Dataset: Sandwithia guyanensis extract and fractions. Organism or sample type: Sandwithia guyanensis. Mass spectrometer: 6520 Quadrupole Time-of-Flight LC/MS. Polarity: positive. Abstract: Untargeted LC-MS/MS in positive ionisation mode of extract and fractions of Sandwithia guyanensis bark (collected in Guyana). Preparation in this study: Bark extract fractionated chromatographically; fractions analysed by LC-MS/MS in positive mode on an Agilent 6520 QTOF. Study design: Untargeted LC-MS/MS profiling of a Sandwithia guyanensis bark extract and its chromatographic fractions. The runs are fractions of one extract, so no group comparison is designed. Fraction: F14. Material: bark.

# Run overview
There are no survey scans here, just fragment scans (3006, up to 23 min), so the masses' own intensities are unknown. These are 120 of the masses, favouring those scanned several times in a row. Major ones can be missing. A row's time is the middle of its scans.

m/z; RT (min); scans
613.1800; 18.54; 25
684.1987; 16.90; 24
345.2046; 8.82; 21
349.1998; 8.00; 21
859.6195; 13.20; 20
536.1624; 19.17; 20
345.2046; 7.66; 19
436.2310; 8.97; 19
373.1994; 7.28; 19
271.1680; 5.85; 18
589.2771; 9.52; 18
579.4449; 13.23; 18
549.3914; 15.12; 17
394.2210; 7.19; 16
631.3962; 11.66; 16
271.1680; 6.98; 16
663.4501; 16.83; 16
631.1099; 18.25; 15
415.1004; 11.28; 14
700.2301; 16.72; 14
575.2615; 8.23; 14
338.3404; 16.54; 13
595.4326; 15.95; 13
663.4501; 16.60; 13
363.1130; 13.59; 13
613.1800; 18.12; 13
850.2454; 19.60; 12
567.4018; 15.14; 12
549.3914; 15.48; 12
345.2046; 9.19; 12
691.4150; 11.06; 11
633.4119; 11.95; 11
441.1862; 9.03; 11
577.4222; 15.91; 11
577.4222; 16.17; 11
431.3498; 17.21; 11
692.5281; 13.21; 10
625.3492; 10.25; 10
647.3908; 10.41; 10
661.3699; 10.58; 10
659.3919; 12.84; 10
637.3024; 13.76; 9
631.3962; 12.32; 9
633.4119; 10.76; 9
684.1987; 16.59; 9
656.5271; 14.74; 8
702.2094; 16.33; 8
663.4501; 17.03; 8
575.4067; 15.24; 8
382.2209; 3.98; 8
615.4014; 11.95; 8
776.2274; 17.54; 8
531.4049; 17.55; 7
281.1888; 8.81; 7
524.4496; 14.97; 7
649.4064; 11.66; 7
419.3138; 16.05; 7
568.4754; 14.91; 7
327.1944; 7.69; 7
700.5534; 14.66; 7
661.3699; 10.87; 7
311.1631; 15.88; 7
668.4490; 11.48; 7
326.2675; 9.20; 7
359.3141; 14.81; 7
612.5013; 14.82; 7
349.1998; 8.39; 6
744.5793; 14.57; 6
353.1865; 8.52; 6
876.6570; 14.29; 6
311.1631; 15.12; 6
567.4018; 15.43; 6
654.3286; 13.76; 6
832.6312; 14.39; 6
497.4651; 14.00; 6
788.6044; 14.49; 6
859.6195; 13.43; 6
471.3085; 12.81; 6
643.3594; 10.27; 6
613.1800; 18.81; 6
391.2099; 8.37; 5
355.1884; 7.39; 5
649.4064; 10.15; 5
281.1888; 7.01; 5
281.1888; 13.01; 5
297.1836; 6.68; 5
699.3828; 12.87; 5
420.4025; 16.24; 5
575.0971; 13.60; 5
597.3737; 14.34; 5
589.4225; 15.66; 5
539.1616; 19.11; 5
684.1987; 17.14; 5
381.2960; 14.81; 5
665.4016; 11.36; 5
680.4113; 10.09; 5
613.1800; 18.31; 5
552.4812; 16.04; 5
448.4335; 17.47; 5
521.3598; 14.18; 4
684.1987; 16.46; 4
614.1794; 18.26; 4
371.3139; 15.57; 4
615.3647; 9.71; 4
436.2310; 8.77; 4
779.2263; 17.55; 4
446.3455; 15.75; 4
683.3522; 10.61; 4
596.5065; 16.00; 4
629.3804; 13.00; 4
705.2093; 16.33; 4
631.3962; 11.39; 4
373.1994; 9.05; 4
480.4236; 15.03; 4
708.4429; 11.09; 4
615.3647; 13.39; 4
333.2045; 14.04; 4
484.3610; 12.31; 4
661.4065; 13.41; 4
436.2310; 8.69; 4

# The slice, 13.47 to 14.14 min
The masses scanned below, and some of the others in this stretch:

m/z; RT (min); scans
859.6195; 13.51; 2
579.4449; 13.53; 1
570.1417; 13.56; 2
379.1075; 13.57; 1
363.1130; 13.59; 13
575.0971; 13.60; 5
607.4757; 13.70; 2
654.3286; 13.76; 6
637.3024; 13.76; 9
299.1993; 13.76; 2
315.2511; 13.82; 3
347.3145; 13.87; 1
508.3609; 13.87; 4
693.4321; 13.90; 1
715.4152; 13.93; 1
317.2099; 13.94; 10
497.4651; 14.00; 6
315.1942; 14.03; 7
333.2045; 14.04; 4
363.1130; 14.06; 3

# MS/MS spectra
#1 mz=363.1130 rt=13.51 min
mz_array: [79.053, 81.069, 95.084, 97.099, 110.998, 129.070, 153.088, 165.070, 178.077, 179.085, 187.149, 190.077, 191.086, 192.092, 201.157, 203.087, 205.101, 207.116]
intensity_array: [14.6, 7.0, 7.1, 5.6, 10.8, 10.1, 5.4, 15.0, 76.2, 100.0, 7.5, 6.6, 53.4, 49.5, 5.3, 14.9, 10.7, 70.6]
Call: Tentative composition C23H20ClO2+. Confidence 0.55.
Annotated peaks: 207.116 = C16H15+; 205.101 = C16H13+; 191.086 = C15H11+; 179.085 = C14H11+; 178.077 = C14H10+•; 165.070 = C13H9+; 129.070 = C10H9+; 79.053 = C6H7+

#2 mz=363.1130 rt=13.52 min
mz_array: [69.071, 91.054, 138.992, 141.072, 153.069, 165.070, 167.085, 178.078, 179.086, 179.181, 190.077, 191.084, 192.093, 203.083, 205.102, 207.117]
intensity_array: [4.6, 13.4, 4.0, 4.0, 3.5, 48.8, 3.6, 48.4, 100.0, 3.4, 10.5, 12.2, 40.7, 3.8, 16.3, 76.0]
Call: Tentative composition C23H20ClO2+. Confidence 0.55.
Annotated peaks: 207.117 = C16H15+; 205.102 = C16H13+; 192.093 = C15H12+•; 190.077 = C15H10+•; 179.086 = C14H11+; 178.078 = C14H10+•; 165.070 = C13H9+; 91.054 = C7H7+; 69.071 = C5H9+

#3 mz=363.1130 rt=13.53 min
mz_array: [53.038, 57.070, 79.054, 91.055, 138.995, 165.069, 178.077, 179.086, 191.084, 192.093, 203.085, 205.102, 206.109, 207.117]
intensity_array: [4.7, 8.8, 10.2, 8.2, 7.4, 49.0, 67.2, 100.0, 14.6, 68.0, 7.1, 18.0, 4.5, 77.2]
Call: Tentative composition C23H20ClO2+. Confidence 0.55.
Annotated peaks: 207.117 = C16H15+; 205.102 = C16H13+; 203.085 = C16H11+; 192.093 = C15H12+•; 179.086 = C14H11+; 178.077 = C14H10+•; 165.069 = C13H9+; 138.995 = C7H4ClO+; 79.054 = C6H7+; 57.070 = C4H9+; 53.038 = C4H5+

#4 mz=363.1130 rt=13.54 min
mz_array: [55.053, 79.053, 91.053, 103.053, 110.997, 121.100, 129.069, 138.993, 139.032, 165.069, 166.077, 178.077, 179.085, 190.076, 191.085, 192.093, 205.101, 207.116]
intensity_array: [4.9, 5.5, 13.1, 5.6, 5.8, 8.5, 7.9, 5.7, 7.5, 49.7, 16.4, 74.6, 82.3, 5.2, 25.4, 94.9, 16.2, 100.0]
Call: Tentative composition C23H20ClO2+. Confidence 0.55.
Annotated peaks: 205.101 = C16H13+; 192.093 = C15H12+•; 191.085 = C15H11+; 179.085 = C14H11+; 178.077 = C14H10+•; 166.077 = C13H10+•; 139.032 = C8H8Cl+; 129.069 = C10H9+; 121.100 = C9H13+

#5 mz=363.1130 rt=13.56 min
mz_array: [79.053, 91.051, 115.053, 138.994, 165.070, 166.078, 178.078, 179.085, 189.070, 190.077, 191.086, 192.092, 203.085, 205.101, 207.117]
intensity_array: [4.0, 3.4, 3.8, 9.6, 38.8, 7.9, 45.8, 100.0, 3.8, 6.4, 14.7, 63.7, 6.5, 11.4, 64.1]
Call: Tentative composition C23H20ClO2+. Confidence 0.55.
Annotated peaks: 207.117 = C16H15+; 205.101 = C16H13+; 203.085 = C16H11+; 191.086 = C15H11+; 179.085 = C14H11+; 178.078 = C14H10+•; 165.070 = C13H9+; 138.994 = C7H4ClO+

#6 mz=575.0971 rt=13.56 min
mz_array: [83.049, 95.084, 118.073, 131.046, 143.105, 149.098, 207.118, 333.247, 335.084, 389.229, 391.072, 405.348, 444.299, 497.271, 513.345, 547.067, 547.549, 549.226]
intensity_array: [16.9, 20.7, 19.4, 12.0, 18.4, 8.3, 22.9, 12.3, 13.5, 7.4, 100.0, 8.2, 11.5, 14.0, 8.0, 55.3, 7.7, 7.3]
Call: Neutral losses: C2H4 to 547.067. By mass alone: 83.049 C5H7O+.

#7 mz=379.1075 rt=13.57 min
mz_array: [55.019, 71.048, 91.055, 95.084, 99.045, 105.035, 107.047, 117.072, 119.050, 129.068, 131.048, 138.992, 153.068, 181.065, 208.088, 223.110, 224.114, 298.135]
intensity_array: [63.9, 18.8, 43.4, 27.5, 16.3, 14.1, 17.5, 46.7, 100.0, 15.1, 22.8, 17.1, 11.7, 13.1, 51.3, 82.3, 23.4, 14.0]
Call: [M+H]+ of C21H15FN2O4; best candidate, uncertain: Cc1ccc(C(=O)Oc2ccc(C=Nc3ccc(F)c([N+](=O)[O-])c3)cc2)cc1.

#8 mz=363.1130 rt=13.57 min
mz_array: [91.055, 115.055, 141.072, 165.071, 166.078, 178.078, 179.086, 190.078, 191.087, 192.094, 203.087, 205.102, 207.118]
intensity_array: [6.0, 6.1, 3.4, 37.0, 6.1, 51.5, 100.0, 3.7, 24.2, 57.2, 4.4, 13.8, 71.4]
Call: Tentative composition C23H20ClO2+. Confidence 0.55.
Annotated peaks: 207.118 = C16H15+; 192.094 = C15H12+•; 191.087 = C15H11+; 179.086 = C14H11+; 178.078 = C14H10+•; 115.055 = C9H7+; 91.055 = C7H7+

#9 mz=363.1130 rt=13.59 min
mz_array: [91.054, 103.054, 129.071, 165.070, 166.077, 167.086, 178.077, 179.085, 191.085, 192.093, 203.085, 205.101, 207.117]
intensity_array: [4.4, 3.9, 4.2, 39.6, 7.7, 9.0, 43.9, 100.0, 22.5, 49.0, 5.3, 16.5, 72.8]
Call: Tentative composition C23H20ClO2+. Confidence 0.55.
Annotated peaks: 207.117 = C16H15+; 205.101 = C16H13+; 203.085 = C16H11+; 192.093 = C15H12+•; 191.085 = C15H11+; 179.085 = C14H11+; 178.077 = C14H10+•; 167.086 = C13H11+; 165.070 = C13H9+; 129.071 = C10H9+; 91.054 = C7H7+

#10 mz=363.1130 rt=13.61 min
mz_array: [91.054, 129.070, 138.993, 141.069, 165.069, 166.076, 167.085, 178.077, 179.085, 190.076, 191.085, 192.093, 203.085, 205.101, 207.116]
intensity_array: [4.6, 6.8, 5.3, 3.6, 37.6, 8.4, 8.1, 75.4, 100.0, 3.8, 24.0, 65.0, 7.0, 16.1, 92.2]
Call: Tentative composition C23H20ClO2+. Confidence 0.55.
Annotated peaks: 205.101 = C16H13+; 203.085 = C16H11+; 192.093 = C15H12+•; 191.085 = C15H11+; 179.085 = C14H11+; 178.077 = C14H10+•; 167.085 = C13H11+; 165.069 = C13H9+; 129.070 = C10H9+; 91.054 = C7H7+

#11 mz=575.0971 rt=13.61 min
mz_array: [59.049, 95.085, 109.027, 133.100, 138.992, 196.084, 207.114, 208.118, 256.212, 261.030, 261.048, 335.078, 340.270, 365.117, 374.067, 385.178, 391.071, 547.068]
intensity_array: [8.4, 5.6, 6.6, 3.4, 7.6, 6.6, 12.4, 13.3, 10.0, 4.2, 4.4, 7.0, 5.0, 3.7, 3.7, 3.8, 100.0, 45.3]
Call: Neutral losses: C2H4 to 547.068. By mass alone: 59.049 C3H7O+.

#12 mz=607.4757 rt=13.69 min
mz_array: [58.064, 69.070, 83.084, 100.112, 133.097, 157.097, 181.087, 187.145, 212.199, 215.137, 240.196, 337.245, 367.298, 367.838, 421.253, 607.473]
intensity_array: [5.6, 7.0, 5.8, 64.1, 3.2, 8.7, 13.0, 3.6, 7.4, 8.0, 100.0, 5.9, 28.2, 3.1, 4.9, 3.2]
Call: By mass alone: 100.112 C6H14N+, 69.070 C5H9+.

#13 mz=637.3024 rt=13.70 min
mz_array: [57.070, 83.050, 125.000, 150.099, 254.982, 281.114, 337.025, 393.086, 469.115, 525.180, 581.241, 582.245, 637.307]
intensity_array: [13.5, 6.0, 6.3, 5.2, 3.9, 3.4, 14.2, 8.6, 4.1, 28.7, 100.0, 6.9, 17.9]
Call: Tentative composition C33H51O8P2+. Confidence 0.77.
Annotated peaks: 637.307 = C33H51O8P2+ (precursor); 581.241 = C29H43O8P2+ (loss of C4H8); 525.180 = C25H35O8P2+; 393.086 = C15H23O8P2+; 125.000 = C2H6O4P+; 83.050 = C5H7O+; 57.070 = C4H9+

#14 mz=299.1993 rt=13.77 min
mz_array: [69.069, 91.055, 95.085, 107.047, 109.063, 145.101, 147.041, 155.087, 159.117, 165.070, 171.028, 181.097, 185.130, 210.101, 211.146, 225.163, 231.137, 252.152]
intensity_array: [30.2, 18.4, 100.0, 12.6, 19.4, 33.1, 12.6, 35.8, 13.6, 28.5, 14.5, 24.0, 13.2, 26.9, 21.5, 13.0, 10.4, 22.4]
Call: The ion is C20H27O2+. Confidence 0.95.
Annotated peaks: 252.152 = C18H20O+•; 225.163 = C17H21+ (loss of C3H6O2); 159.117 = C12H15+; 145.101 = C11H13+; 95.085 = C7H11+; 91.055 = C7H7+; 69.069 = C5H9+

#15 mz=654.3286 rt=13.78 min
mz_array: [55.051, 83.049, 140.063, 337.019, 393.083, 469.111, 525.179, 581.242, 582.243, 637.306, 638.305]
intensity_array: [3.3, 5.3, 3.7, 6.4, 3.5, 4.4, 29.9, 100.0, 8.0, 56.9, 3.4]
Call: Tentative composition C33H54NO8P2+. This ion alone may not settle the call. Confidence 0.73.
Annotated peaks: 637.306 = C33H51O8P2+ (loss of NH3); 581.242 = C29H43O8P2+ (loss of C4H11N); 525.179 = C25H35O8P2+; 83.049 = C5H7O+

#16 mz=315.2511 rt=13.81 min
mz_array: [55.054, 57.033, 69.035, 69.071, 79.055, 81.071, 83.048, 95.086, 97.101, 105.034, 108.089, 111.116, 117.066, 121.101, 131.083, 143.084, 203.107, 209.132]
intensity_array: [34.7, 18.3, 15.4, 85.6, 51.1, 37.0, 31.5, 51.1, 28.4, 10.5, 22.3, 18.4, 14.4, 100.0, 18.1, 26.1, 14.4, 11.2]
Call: Ion C18H35O4+, likely [M+H]+ of C18H34O4; structure open. Confidence 0.90.
Ranked candidates for C18H34O4 [M+H]+: Dibutyl sebacate, CCCCOC(=O)CCCCCCCCC(=O)OCCCC 24%; something else 76%
Annotated peaks: 121.101 = C9H13+; 111.116 = C8H15+; 105.034 = C7H5O+; 97.101 = C7H13+; 95.086 = C7H11+; 83.048 = C5H7O+; 79.055 = C6H7+; 69.071 = C5H9+; 57.033 = C3H5O+; 55.054 = C4H7+

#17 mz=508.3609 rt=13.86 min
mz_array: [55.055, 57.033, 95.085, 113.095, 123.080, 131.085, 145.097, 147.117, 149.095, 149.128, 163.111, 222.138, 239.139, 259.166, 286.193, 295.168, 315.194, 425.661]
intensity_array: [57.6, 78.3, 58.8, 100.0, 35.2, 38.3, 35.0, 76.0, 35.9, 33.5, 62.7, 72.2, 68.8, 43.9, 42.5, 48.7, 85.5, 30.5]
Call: Tentative composition C29H50NO6+.

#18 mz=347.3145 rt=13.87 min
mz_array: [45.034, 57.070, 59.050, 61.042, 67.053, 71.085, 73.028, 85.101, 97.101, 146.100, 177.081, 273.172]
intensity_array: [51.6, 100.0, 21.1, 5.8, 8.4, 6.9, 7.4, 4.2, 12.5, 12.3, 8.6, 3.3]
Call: Candidate ion formulas, none certain: C20H43O4+ 0.84. Top candidate: [M+H]+ of C20H42O4. Under C20H43O4+: assigned ions: 97.101 C7H13+, 85.101 C6H13+, 73.028 C3H5O2+, 71.085 C5H11+, 59.050 C3H7O+, 57.070 C4H9+, 45.034 C2H5O+.

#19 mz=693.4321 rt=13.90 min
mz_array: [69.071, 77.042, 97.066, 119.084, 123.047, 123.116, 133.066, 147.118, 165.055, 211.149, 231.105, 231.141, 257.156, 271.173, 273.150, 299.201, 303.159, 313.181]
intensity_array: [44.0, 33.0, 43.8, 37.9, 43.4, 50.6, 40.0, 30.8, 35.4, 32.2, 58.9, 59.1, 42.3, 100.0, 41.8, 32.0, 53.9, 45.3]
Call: By mass alone: 147.118 C11H15+, 123.116 C9H15+.

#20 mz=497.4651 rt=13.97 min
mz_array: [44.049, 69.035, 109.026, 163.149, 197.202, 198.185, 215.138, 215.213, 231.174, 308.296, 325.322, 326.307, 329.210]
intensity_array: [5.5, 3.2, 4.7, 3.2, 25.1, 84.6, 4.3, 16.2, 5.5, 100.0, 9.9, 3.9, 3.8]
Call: Ion C30H61N2O3+, likely [M+H]+ of C30H60N2O3; structure open. Confidence 0.95. Likely class: Fatty Acyls.
Ranked candidates for C30H60N2O3 [M+H]+: N-[2-(decanoylamino)ethyl]-12-hydroxyoctadecanamide, CCCCCCCCCC(=O)NCCNC(=O)CCCCCCCCCCC(O)CCCCCC 48%; something else 52%
Annotated peaks: 325.322 = C20H41N2O+; 308.296 = C20H38NO+; 231.174 = C16H23O+; 198.185 = C12H24NO+; 197.202 = C12H25N2+; 44.049 = C2H6N+

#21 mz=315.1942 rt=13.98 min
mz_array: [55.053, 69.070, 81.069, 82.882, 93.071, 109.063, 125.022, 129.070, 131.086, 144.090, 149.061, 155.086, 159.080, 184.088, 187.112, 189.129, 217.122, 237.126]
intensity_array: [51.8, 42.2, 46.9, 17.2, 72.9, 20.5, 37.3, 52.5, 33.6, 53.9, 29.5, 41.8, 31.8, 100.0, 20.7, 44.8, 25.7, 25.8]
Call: The ion is C20H27O3+. Confidence 1.00.
Annotated peaks: 217.122 = C14H17O2+ (loss of C6H10O); 187.112 = C13H15O+; 184.088 = C13H12O+•; 159.080 = C11H11O+; 155.086 = C12H11+; 131.086 = C10H11+; 129.070 = C10H9+; 93.071 = C7H9+; 69.070 = C5H9+

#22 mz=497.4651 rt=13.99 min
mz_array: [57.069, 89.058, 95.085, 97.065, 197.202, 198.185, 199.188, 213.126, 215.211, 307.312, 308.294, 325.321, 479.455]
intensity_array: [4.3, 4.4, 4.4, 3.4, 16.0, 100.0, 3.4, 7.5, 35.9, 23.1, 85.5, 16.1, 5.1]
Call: Ion C30H61N2O3+, likely [M+H]+ of C30H60N2O3; structure open. Confidence 0.97. Likely class: Fatty Acyls.
Ranked candidates for C30H60N2O3 [M+H]+: N-[2-(decanoylamino)ethyl]-12-hydroxyoctadecanamide, CCCCCCCCCC(=O)NCCNC(=O)CCCCCCCCCCC(O)CCCCCC 48%; something else 52%
Annotated peaks: 325.321 = C20H41N2O+; 308.294 = C20H38NO+; 307.312 = C20H39N2+; 198.185 = C12H24NO+; 197.202 = C12H25N2+; 95.085 = C7H11+

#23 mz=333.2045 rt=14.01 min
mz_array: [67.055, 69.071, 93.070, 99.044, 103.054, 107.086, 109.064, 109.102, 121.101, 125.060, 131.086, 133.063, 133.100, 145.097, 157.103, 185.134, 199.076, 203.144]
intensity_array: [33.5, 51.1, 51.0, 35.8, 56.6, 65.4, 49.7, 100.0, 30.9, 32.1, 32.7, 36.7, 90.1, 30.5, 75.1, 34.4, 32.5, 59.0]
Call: The ion is C20H29O4+. Confidence 1.00. Likely class: Prenol lipids.
Annotated peaks: 131.086 = C10H11+; 125.060 = C7H9O2+; 121.101 = C9H13+; 109.102 = C8H13+; 109.064 = C7H9O+; 107.086 = C8H11+; 103.054 = C8H7+; 99.044 = C5H7O2+; 93.070 = C7H9+; 69.071 = C5H9+; 67.055 = C5H7+

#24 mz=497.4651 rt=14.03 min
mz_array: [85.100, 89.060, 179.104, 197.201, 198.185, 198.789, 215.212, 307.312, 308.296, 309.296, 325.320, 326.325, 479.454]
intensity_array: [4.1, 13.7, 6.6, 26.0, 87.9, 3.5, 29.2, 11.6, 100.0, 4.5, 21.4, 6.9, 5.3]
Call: Ion C30H61N2O3+, likely [M+H]+ of C30H60N2O3; structure open. Confidence 0.97. Likely class: Fatty Acyls.
Ranked candidates for C30H60N2O3 [M+H]+: N-[2-(decanoylamino)ethyl]-12-hydroxyoctadecanamide, CCCCCCCCCC(=O)NCCNC(=O)CCCCCCCCCCC(O)CCCCCC 48%; something else 52%
Annotated peaks: 325.320 = C20H41N2O+; 308.296 = C20H38NO+; 215.212 = C12H27N2O+; 198.185 = C12H24NO+; 197.201 = C12H25N2+

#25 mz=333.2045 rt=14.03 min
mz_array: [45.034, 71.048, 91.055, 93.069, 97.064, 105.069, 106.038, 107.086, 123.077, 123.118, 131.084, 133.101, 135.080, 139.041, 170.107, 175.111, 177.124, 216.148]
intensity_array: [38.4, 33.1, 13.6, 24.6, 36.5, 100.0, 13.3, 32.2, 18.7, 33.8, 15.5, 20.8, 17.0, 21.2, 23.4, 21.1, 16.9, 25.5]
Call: Ion C20H29O4+, likely [M+H]+ of C20H28O4; structure open.

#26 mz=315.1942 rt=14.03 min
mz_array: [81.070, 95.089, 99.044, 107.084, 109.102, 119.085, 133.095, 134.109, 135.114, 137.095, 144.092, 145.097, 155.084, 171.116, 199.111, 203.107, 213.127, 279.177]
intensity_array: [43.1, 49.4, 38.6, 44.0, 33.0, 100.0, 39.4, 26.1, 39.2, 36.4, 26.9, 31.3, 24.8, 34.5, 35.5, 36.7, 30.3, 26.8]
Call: The ion is C20H27O3+.

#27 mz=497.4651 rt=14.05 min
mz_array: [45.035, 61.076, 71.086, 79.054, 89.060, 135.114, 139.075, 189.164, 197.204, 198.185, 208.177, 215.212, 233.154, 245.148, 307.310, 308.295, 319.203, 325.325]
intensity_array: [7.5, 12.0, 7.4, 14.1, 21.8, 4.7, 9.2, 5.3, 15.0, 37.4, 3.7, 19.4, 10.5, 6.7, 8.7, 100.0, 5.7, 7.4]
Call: Ion C30H61N2O3+, likely [M+H]+ of C30H60N2O3; structure open. Confidence 0.90. Likely class: Fatty Acyls.
Ranked candidates for C30H60N2O3 [M+H]+: N-[2-(decanoylamino)ethyl]-12-hydroxyoctadecanamide, CCCCCCCCCC(=O)NCCNC(=O)CCCCCCCCCCC(O)CCCCCC 48%; something else 52%
Annotated peaks: 308.295 = C20H38NO+; 307.310 = C20H39N2+; 233.154 = C15H21O2+; 215.212 = C12H27N2O+; 198.185 = C12H24NO+; 189.164 = C14H21+; 139.075 = C8H11O2+; 135.114 = C5H15N2O2+; 79.054 = C6H7+; 71.086 = C5H11+; 61.076 = C2H9N2+

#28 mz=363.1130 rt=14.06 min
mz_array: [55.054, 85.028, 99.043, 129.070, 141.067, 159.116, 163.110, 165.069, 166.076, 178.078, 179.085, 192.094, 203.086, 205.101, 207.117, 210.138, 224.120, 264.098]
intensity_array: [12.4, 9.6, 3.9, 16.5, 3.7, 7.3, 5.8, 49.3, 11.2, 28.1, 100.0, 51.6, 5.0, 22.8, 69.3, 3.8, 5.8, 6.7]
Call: Tentative composition C23H20ClO2+. Confidence 0.55.
Annotated peaks: 207.117 = C16H15+; 205.101 = C16H13+; 203.086 = C16H11+; 192.094 = C15H12+•; 179.085 = C14H11+; 178.078 = C14H10+•; 159.116 = C12H15+; 129.070 = C10H9+; 85.028 = C4H5O2+; 55.054 = C4H7+

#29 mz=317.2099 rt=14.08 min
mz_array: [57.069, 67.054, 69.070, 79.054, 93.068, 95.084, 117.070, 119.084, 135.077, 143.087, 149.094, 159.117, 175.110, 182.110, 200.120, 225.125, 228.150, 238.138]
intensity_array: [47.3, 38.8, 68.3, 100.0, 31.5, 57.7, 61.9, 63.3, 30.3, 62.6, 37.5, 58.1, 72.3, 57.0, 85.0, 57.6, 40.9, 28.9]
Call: The ion is C20H29O3+. Confidence 0.99.
Ranked candidates: 5,6-epoxyretinoate, CC(C=CC12OC1(C)CCCC2(C)C)=CC=CC(C)=CC(=O)O as [M+H]+ 23%; PGI2, CCCCCC(O)C=CC1C(O)CC2OC(=CCCCC(=O)O)CC21 as [M+H-2H2O]+ 8%; hydroxyretinoate, CC(C=CC1=C(C)C(O)CCC1(C)C)=CC=CC(C)=CC(=O)O as [M+H]+ 5%; something else 64%
Annotated peaks: 228.150 = C16H20O+•; 200.120 = C14H16O+•; 182.110 = C14H14+•; 159.117 = C12H15+; 117.070 = C9H9+; 79.054 = C6H7+; 69.070 = C5H9+; 67.054 = C5H7+; 57.069 = C4H9+

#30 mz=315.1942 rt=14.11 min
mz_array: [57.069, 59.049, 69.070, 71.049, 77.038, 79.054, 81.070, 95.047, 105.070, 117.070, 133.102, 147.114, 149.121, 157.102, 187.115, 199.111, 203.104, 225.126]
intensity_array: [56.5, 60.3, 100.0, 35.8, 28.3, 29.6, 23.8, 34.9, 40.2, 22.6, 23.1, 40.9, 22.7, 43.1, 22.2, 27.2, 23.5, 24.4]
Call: The ion is C20H27O3+. Confidence 0.97.
Annotated peaks: 199.111 = C14H15O+; 133.102 = C10H13+; 117.070 = C9H9+; 105.070 = C8H9+; 81.070 = C6H9+; 79.054 = C6H7+; 77.038 = C6H5+; 71.049 = C4H7O+; 69.070 = C5H9+; 59.049 = C3H7O+; 57.069 = C4H9+

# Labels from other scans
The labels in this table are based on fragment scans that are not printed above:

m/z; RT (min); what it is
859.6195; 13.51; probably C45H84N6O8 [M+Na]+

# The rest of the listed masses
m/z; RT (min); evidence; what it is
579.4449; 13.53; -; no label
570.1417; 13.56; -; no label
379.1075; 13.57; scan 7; tentatively Cc1ccc(C(=O)Oc2ccc(C=Nc3ccc(F)c([N+](=O)[O-])c3)cc2)cc1, C21H15FN2O4 [M+H]+
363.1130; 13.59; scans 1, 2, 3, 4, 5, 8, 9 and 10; tentatively C23H20ClO2+
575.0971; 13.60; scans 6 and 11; no label
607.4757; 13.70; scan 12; no label
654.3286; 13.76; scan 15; tentatively C33H54NO8P2+
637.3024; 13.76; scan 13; tentatively C33H51O8P2+
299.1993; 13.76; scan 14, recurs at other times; C20H27O2+ (perhaps background, or a peak's tail)
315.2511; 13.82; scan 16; probably C18H34O4 [M+H]+
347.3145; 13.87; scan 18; no label
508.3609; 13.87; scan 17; tentatively C29H50NO6+
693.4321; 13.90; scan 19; no label
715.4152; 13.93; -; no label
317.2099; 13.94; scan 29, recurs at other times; C20H29O3+ (perhaps background, or a peak's tail)
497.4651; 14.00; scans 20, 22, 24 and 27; probably C30H60N2O3 [M+H]+
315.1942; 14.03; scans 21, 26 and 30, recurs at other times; C20H27O3+ (perhaps background, or a peak's tail)
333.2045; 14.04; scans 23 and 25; probably C20H28O4 [M+H]+
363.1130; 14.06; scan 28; tentatively C23H20ClO2+